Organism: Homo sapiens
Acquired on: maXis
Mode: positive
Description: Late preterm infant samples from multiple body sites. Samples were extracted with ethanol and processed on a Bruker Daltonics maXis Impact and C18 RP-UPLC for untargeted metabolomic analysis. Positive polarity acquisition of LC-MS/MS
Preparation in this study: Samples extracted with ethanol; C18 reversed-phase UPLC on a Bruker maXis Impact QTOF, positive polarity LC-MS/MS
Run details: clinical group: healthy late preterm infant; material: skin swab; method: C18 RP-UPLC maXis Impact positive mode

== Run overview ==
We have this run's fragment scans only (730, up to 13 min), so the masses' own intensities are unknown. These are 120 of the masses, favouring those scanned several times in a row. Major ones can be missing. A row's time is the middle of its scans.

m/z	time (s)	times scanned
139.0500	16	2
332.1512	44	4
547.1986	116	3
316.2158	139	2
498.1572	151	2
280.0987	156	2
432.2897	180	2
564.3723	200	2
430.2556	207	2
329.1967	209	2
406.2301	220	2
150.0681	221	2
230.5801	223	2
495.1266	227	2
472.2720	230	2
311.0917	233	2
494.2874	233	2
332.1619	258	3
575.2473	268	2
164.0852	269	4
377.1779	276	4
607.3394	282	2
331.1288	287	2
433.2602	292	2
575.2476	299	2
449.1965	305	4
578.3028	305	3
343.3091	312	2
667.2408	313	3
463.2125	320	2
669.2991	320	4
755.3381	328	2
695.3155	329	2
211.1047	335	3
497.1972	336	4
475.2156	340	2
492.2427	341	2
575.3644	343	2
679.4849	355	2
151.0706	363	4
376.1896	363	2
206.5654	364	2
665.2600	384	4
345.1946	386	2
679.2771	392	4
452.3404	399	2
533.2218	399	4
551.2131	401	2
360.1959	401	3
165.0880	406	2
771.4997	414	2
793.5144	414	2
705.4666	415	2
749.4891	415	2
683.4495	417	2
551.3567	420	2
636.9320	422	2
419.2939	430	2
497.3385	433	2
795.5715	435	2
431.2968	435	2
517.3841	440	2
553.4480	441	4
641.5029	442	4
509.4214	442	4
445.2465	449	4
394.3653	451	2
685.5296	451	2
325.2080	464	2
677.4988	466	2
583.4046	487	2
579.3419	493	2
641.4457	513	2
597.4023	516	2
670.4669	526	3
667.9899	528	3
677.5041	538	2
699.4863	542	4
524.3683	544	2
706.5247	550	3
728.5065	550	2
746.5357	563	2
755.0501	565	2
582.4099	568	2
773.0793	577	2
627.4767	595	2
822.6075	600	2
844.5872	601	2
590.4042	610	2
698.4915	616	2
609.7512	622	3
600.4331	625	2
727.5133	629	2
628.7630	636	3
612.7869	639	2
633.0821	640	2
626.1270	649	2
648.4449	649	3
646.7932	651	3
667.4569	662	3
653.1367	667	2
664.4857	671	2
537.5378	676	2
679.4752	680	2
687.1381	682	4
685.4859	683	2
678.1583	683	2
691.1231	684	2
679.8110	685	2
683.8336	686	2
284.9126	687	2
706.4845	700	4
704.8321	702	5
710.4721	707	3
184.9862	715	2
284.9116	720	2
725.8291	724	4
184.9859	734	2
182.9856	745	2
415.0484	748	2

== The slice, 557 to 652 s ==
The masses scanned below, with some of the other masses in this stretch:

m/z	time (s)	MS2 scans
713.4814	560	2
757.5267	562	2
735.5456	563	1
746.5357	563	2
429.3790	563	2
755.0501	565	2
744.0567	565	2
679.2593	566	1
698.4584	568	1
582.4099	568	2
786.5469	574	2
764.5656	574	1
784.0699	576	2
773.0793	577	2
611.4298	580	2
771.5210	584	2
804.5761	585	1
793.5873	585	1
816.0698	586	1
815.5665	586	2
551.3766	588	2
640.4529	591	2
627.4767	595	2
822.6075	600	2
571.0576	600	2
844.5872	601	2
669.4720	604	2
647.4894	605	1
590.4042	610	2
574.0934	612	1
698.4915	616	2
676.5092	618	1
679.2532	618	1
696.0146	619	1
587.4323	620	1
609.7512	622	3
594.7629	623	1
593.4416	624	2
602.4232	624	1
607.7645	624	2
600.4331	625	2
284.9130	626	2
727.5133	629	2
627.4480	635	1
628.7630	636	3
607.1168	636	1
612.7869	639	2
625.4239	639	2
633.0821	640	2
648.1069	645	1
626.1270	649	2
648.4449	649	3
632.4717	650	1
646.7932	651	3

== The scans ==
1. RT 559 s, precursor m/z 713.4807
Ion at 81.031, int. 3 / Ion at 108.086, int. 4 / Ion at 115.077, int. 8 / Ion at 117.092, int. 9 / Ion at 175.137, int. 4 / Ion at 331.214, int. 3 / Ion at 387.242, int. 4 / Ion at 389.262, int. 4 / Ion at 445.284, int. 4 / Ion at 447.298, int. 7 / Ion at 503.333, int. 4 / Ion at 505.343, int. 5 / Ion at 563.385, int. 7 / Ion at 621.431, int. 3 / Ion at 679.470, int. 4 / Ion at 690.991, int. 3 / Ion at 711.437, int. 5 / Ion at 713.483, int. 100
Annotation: Fragments with one fitting formula: 115.077 C6H11O2+. No confident formula. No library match.

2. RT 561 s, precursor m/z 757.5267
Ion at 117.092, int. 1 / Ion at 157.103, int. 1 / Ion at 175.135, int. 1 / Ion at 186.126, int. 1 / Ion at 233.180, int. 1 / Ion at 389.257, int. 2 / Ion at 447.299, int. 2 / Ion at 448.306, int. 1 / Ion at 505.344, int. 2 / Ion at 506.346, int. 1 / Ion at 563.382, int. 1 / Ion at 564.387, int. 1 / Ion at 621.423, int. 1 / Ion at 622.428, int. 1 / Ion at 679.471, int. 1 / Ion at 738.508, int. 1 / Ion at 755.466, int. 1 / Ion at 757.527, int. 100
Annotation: Tentative composition C42H75N2NaO6P+. This ion alone may not settle the call. (p = 0.85).
Assigned peaks: 117.092 = C6H13O2+; 564.387 = C32H55NO5P+; 757.527 = C42H75N2NaO6P+ (precursor)

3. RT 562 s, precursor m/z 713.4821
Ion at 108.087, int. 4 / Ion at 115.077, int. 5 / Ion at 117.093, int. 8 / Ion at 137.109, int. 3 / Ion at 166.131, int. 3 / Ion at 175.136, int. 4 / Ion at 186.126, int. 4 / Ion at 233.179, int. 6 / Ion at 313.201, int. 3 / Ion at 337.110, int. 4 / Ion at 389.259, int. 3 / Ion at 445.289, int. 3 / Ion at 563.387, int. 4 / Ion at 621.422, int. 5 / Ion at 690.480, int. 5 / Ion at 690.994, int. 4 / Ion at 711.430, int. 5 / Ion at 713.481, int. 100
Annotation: Fragments with one fitting formula: 137.109 C8H13N2+, 115.077 C6H11O2+. No confident formula. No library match.

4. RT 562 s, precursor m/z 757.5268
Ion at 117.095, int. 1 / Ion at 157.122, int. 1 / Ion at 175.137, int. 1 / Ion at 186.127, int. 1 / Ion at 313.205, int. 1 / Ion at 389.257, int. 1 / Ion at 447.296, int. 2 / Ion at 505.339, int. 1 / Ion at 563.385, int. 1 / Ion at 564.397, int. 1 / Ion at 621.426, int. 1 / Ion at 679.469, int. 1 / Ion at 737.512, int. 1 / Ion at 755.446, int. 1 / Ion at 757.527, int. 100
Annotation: Tentative composition C42H75N2NaO6P+. This ion alone may not settle the call. (p = 0.86).
Assigned peaks: 157.122 = C9H17O2+; 757.527 = C42H75N2NaO6P+ (precursor)

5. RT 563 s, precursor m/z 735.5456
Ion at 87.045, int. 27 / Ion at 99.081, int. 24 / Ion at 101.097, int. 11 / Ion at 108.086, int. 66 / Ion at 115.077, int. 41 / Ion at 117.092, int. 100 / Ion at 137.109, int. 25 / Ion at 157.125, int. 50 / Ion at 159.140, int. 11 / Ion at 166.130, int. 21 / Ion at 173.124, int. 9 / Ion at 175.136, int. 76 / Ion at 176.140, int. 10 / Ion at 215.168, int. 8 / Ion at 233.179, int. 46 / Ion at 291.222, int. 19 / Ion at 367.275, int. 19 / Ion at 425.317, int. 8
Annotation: Tentative composition C42H76N2O6P+. This scan alone may not settle the call. (p = 0.81).
Assigned peaks: 87.045 = C4H7O2+; 99.081 = C6H11O+; 101.097 = C6H13O+; 115.077 = C6H11O2+; 117.092 = C6H13O2+

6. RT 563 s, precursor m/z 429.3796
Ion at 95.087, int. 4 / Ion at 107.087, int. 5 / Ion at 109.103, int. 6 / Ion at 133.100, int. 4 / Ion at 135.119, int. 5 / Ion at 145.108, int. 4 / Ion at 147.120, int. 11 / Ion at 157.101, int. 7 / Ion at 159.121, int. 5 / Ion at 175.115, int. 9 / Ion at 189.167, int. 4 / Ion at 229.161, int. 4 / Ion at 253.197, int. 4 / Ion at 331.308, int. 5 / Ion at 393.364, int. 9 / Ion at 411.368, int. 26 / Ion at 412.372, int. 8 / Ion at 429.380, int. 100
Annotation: Losses from the precursor: H2O to 411.368. Fragments with one fitting formula: 109.103 C8H13+, 107.087 C8H11+, 95.087 C7H11+. No confident formula. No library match.

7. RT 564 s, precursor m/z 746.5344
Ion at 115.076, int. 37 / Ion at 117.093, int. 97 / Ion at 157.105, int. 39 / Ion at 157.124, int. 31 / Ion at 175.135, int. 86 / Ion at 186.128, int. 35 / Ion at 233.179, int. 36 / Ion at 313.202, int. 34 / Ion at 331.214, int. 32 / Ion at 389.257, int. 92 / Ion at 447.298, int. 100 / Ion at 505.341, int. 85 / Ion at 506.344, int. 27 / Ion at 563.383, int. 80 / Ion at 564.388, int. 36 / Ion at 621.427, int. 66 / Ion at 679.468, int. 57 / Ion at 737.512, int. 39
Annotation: Fragments with one fitting formula: 157.124 C9H17O2+, 117.093 C6H13O2+. No confident formula. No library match.

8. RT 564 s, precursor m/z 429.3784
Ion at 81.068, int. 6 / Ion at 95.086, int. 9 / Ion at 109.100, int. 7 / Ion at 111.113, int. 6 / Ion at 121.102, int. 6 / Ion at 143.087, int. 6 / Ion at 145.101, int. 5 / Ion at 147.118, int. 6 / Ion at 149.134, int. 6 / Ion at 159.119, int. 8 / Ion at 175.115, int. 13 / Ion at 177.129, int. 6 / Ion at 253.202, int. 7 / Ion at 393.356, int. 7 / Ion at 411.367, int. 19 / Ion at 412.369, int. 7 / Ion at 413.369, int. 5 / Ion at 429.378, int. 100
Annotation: Likely formula C29H48O2 ([M+H]+, ion C29H49O2+). This scan alone may not settle the call. (p = 0.81).
Chance of each structure for C29H48O2 [M+H]+: CCC(CCC(C)C1CCC2C3C(=O)C=C4CC(O)CCC4(C)C3CCC12C)C(C)C, p=0.27; CCC(CCC(C)C1CCC2C3C(C=O)=C4CC(O)CCC4(C)C3CCC12C)C(C)C, p=0.08; Stigmastane-3,6-dione, CCC(CCC(C)C1CCC2C3CC(=O)C4CC(=O)CCC4(C)C3CCC12C)C(C)C, p=0.04; CCC(CCC(C)C1CCC2C3C(=O)C(=O)C4CCCCC4(C)C3CCC12C)C(C)C, p=0.03; other, p=0.58
Assigned peaks: 81.068 = C6H9+; 95.086 = C7H11+; 109.100 = C8H13+; 121.102 = C9H13+; 143.087 = C11H11+; 145.101 = C11H13+; 147.118 = C11H15+; 149.134 = C11H17+; 177.129 = C12H17O+; 393.356 = C29H45+ loss of 2 H2O; 411.367 = C29H47O+ loss of H2O; 429.378 = C29H49O2+ (precursor)

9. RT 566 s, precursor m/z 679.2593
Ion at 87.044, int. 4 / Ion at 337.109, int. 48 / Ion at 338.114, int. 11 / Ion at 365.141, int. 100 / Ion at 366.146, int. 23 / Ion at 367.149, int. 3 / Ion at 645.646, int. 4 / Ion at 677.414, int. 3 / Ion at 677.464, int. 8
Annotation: Candidate ion formulas, none certain: C33H43O15+, score 0.34. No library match.

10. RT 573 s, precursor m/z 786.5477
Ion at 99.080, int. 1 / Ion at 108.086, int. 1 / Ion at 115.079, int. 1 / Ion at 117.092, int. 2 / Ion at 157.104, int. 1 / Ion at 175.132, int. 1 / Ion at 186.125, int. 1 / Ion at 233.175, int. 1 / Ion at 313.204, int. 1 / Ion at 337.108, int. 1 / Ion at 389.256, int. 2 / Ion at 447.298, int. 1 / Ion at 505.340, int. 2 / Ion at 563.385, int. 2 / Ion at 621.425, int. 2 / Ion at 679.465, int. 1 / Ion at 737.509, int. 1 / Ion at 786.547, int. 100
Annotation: Tentative composition C44H78NNaO7P+. This ion alone may not settle the call. (p = 0.62).
Assigned peaks: 99.080 = C6H11O+; 117.092 = C6H13O2+; 175.132 = C9H19O3+; 186.125 = C11H17NNa+; 233.175 = C12H25O4+; 786.547 = C44H78NNaO7P+ (precursor)

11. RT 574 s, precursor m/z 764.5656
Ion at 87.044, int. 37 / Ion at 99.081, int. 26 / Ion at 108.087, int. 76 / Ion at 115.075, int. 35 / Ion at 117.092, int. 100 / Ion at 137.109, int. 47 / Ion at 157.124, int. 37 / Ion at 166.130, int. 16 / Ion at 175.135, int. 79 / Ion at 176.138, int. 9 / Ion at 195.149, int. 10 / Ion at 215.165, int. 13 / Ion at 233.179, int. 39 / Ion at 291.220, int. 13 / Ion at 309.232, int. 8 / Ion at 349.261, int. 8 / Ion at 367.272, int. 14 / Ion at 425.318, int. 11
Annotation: A weak lead: PC O-36:6, C44H78NO7P, [M+H]+. This scan alone may not settle the call. (p = 0.61).
Assigned peaks: 87.044 = C4H7O2+; 99.081 = C6H11O+; 115.075 = C6H11O2+; 117.092 = C6H13O2+; 157.124 = C9H17O2+; 215.165 = C12H23O3+; 425.318 = C25H46O3P+

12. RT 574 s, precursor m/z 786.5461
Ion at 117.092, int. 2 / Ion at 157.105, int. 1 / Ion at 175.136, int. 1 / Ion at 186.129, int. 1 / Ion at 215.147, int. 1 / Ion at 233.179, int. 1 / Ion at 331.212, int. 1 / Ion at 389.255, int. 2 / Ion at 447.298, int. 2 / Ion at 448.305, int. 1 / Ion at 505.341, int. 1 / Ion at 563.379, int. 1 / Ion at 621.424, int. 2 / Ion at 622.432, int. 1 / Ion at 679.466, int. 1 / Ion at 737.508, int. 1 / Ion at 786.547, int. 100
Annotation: Comes out with scan 11, and the two masses fit one molecule, C44H78NO7P, as [M+H]+ there and [M+Na]+ here. A weak lead: PC O-36:6, C44H78NO7P, [M+Na]+. This ion alone may not settle the call. (p = 0.69).
Assigned peaks: 117.092 = C6H13O2+; 186.129 = C13H16N+; 447.298 = C25H45NaO3P+; 622.432 = C37H62NNaO3P+; 786.547 = C44H78NNaO7P+ (precursor)

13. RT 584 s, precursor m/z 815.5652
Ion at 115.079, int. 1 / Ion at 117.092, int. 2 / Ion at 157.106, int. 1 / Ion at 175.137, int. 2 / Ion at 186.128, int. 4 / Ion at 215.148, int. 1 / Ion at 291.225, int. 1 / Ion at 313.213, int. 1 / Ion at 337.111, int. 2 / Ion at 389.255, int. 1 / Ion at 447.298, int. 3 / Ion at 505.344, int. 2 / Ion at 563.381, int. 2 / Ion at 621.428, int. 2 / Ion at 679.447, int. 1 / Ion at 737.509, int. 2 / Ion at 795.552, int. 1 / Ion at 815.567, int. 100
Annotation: Tentative composition C46H81NaO8P+. This ion alone may not settle the call.

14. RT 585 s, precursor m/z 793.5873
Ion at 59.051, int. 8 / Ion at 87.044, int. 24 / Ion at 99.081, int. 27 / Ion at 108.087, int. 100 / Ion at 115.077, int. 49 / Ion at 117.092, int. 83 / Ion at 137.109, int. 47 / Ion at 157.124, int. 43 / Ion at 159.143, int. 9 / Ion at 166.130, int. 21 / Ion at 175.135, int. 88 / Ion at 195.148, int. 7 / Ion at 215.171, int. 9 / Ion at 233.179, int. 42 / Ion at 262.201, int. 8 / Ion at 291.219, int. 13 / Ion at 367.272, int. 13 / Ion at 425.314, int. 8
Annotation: Fragments with one fitting formula: 137.109 C8H13N2+, 87.044 C4H7O2+, 59.051 C3H7O+. No confident formula. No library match.

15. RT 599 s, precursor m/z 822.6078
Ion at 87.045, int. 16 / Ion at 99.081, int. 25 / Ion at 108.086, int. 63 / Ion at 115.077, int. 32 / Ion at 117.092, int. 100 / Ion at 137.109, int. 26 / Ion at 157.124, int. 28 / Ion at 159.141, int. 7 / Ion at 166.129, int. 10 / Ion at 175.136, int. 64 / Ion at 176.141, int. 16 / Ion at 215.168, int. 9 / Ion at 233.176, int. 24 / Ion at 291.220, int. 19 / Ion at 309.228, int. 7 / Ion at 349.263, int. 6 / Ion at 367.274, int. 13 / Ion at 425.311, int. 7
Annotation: Fragments with one fitting formula: 157.124 C9H17O2+, 137.109 C8H13N2+, 87.045 C4H7O2+. No confident formula. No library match.

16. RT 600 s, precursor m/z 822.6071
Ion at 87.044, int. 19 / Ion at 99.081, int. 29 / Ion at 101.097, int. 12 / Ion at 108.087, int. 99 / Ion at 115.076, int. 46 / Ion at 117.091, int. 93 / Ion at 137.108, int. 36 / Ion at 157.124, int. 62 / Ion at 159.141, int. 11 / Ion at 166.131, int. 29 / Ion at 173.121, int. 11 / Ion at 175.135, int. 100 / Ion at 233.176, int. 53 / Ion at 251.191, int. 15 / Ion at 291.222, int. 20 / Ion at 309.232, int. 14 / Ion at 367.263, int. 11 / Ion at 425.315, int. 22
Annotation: Fragments with one fitting formula: 157.124 C9H17O2+, 87.044 C4H7O2+. No confident formula. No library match.

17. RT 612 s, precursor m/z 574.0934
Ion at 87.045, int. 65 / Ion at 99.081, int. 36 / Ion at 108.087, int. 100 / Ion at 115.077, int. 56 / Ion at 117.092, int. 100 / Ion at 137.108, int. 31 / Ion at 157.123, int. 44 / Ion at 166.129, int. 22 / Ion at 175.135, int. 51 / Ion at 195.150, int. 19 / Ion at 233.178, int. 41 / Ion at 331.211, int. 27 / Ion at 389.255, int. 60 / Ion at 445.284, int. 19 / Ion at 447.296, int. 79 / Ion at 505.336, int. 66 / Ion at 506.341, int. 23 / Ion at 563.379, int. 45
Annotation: Fragments with one fitting formula: 137.108 C8H13N2+, 87.045 C4H7O2+. No confident formula. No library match.

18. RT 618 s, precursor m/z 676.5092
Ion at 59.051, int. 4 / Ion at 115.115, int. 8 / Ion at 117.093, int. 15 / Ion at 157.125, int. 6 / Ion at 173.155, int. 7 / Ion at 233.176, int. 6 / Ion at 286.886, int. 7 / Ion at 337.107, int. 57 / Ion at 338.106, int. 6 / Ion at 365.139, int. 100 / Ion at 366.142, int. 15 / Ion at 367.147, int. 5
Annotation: Fragments with one fitting formula: 117.093 C6H13O2+. Candidate ion formulas, none certain: C47H66NO2+, score 0.17. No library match.

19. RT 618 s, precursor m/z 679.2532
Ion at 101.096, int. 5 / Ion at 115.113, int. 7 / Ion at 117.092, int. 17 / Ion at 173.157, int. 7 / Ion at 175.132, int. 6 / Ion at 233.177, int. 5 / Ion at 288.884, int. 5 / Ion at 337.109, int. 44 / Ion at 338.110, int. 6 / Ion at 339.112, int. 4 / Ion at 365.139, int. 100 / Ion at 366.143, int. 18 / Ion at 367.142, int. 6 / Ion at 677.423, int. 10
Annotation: Candidate ion formulas, none certain: C40H39O10+, score 0.30. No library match.

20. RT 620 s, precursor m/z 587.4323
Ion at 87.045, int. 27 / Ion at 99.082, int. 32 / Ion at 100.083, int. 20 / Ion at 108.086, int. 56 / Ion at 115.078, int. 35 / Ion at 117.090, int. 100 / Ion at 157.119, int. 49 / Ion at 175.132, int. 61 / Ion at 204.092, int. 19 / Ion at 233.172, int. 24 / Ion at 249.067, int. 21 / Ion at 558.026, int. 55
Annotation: Fragments with one fitting formula: 99.082 C6H11O+, 87.045 C4H7O2+. No confident formula. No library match.

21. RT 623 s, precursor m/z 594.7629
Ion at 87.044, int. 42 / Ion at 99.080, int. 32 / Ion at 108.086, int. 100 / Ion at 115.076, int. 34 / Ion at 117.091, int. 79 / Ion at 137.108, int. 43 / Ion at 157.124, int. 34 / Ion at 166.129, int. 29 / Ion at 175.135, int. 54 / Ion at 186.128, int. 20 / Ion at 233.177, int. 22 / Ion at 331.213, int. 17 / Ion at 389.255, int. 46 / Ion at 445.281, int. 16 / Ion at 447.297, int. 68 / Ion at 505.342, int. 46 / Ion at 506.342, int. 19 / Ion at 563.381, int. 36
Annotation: Fragments with one fitting formula: 87.044 C4H7O2+. No confident formula. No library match.

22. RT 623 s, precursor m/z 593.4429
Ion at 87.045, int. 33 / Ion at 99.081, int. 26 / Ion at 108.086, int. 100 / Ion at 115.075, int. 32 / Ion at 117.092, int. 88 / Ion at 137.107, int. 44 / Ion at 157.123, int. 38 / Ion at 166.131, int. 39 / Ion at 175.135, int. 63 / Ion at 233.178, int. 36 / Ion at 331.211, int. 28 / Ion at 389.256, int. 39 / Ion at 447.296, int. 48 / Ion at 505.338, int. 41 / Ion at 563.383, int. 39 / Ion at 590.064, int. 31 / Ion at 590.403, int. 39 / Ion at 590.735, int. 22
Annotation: Fragments with one fitting formula: 87.045 C4H7O2+. No confident formula. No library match.

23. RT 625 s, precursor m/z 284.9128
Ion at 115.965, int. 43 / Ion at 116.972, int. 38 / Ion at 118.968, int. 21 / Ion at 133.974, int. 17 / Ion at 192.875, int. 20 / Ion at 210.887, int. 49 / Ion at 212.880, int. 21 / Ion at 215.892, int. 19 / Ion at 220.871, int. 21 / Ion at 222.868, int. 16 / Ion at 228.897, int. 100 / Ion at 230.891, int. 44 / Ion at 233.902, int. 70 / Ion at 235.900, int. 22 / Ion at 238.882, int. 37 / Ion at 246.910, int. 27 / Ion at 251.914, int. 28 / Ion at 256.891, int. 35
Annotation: Likely inorganic or metal-containing ion. (p = 0.80)

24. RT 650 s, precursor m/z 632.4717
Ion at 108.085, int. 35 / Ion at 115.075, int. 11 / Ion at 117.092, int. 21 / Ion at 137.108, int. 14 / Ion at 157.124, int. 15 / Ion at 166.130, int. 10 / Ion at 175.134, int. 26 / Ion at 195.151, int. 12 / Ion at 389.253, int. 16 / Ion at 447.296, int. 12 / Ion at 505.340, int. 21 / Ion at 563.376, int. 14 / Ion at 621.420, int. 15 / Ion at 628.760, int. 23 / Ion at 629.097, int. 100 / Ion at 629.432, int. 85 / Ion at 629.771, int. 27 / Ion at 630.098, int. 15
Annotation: Fragments with one fitting formula: 137.108 C8H13N2+. No confident formula. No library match.

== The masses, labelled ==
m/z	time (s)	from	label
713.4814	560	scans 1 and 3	not assigned
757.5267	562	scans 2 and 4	tentatively C42H75N2NaO6P+
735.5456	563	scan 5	tentatively C42H76N2O6P+
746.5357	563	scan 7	not assigned
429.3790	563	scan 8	probably C29H48O2 [M+H]+
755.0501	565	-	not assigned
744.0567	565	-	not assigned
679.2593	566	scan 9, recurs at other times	not assigned (perhaps background, or a peak's tail)
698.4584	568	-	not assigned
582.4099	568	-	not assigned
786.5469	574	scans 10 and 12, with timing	probably [M+Na]+ of the molecule that gives 764.5656 (tentatively PC O-36:6)
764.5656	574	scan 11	tentatively PC O-36:6, C44H78NO7P [M+H]+
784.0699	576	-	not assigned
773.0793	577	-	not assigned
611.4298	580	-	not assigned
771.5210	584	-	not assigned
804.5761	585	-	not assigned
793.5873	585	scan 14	not assigned
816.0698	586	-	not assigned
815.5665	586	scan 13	tentatively C46H81NaO8P+
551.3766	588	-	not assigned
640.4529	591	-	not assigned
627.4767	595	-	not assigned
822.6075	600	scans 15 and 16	not assigned
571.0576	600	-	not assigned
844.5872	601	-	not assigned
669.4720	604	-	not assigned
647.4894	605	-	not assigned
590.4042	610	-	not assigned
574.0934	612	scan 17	not assigned
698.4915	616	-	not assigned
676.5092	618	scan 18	not assigned
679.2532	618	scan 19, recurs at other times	not assigned (perhaps background, or a peak's tail)
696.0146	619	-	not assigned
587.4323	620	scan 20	not assigned
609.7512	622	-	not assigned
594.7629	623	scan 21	not assigned
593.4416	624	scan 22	not assigned
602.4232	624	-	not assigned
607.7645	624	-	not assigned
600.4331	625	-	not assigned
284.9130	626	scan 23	probably an inorganic or metal-containing ion
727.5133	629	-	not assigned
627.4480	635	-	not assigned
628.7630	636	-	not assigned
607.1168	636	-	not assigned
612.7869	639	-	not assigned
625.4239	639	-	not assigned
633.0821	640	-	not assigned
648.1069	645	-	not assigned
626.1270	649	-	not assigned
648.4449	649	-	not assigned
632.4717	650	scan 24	not assigned
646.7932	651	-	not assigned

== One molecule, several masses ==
- At 574 s, 2 masses probably come from one molecule, tentatively PC O-36:6 (C44H78NO7P): 764.5656 [M+H]+ and 786.5469 [M+Na]+.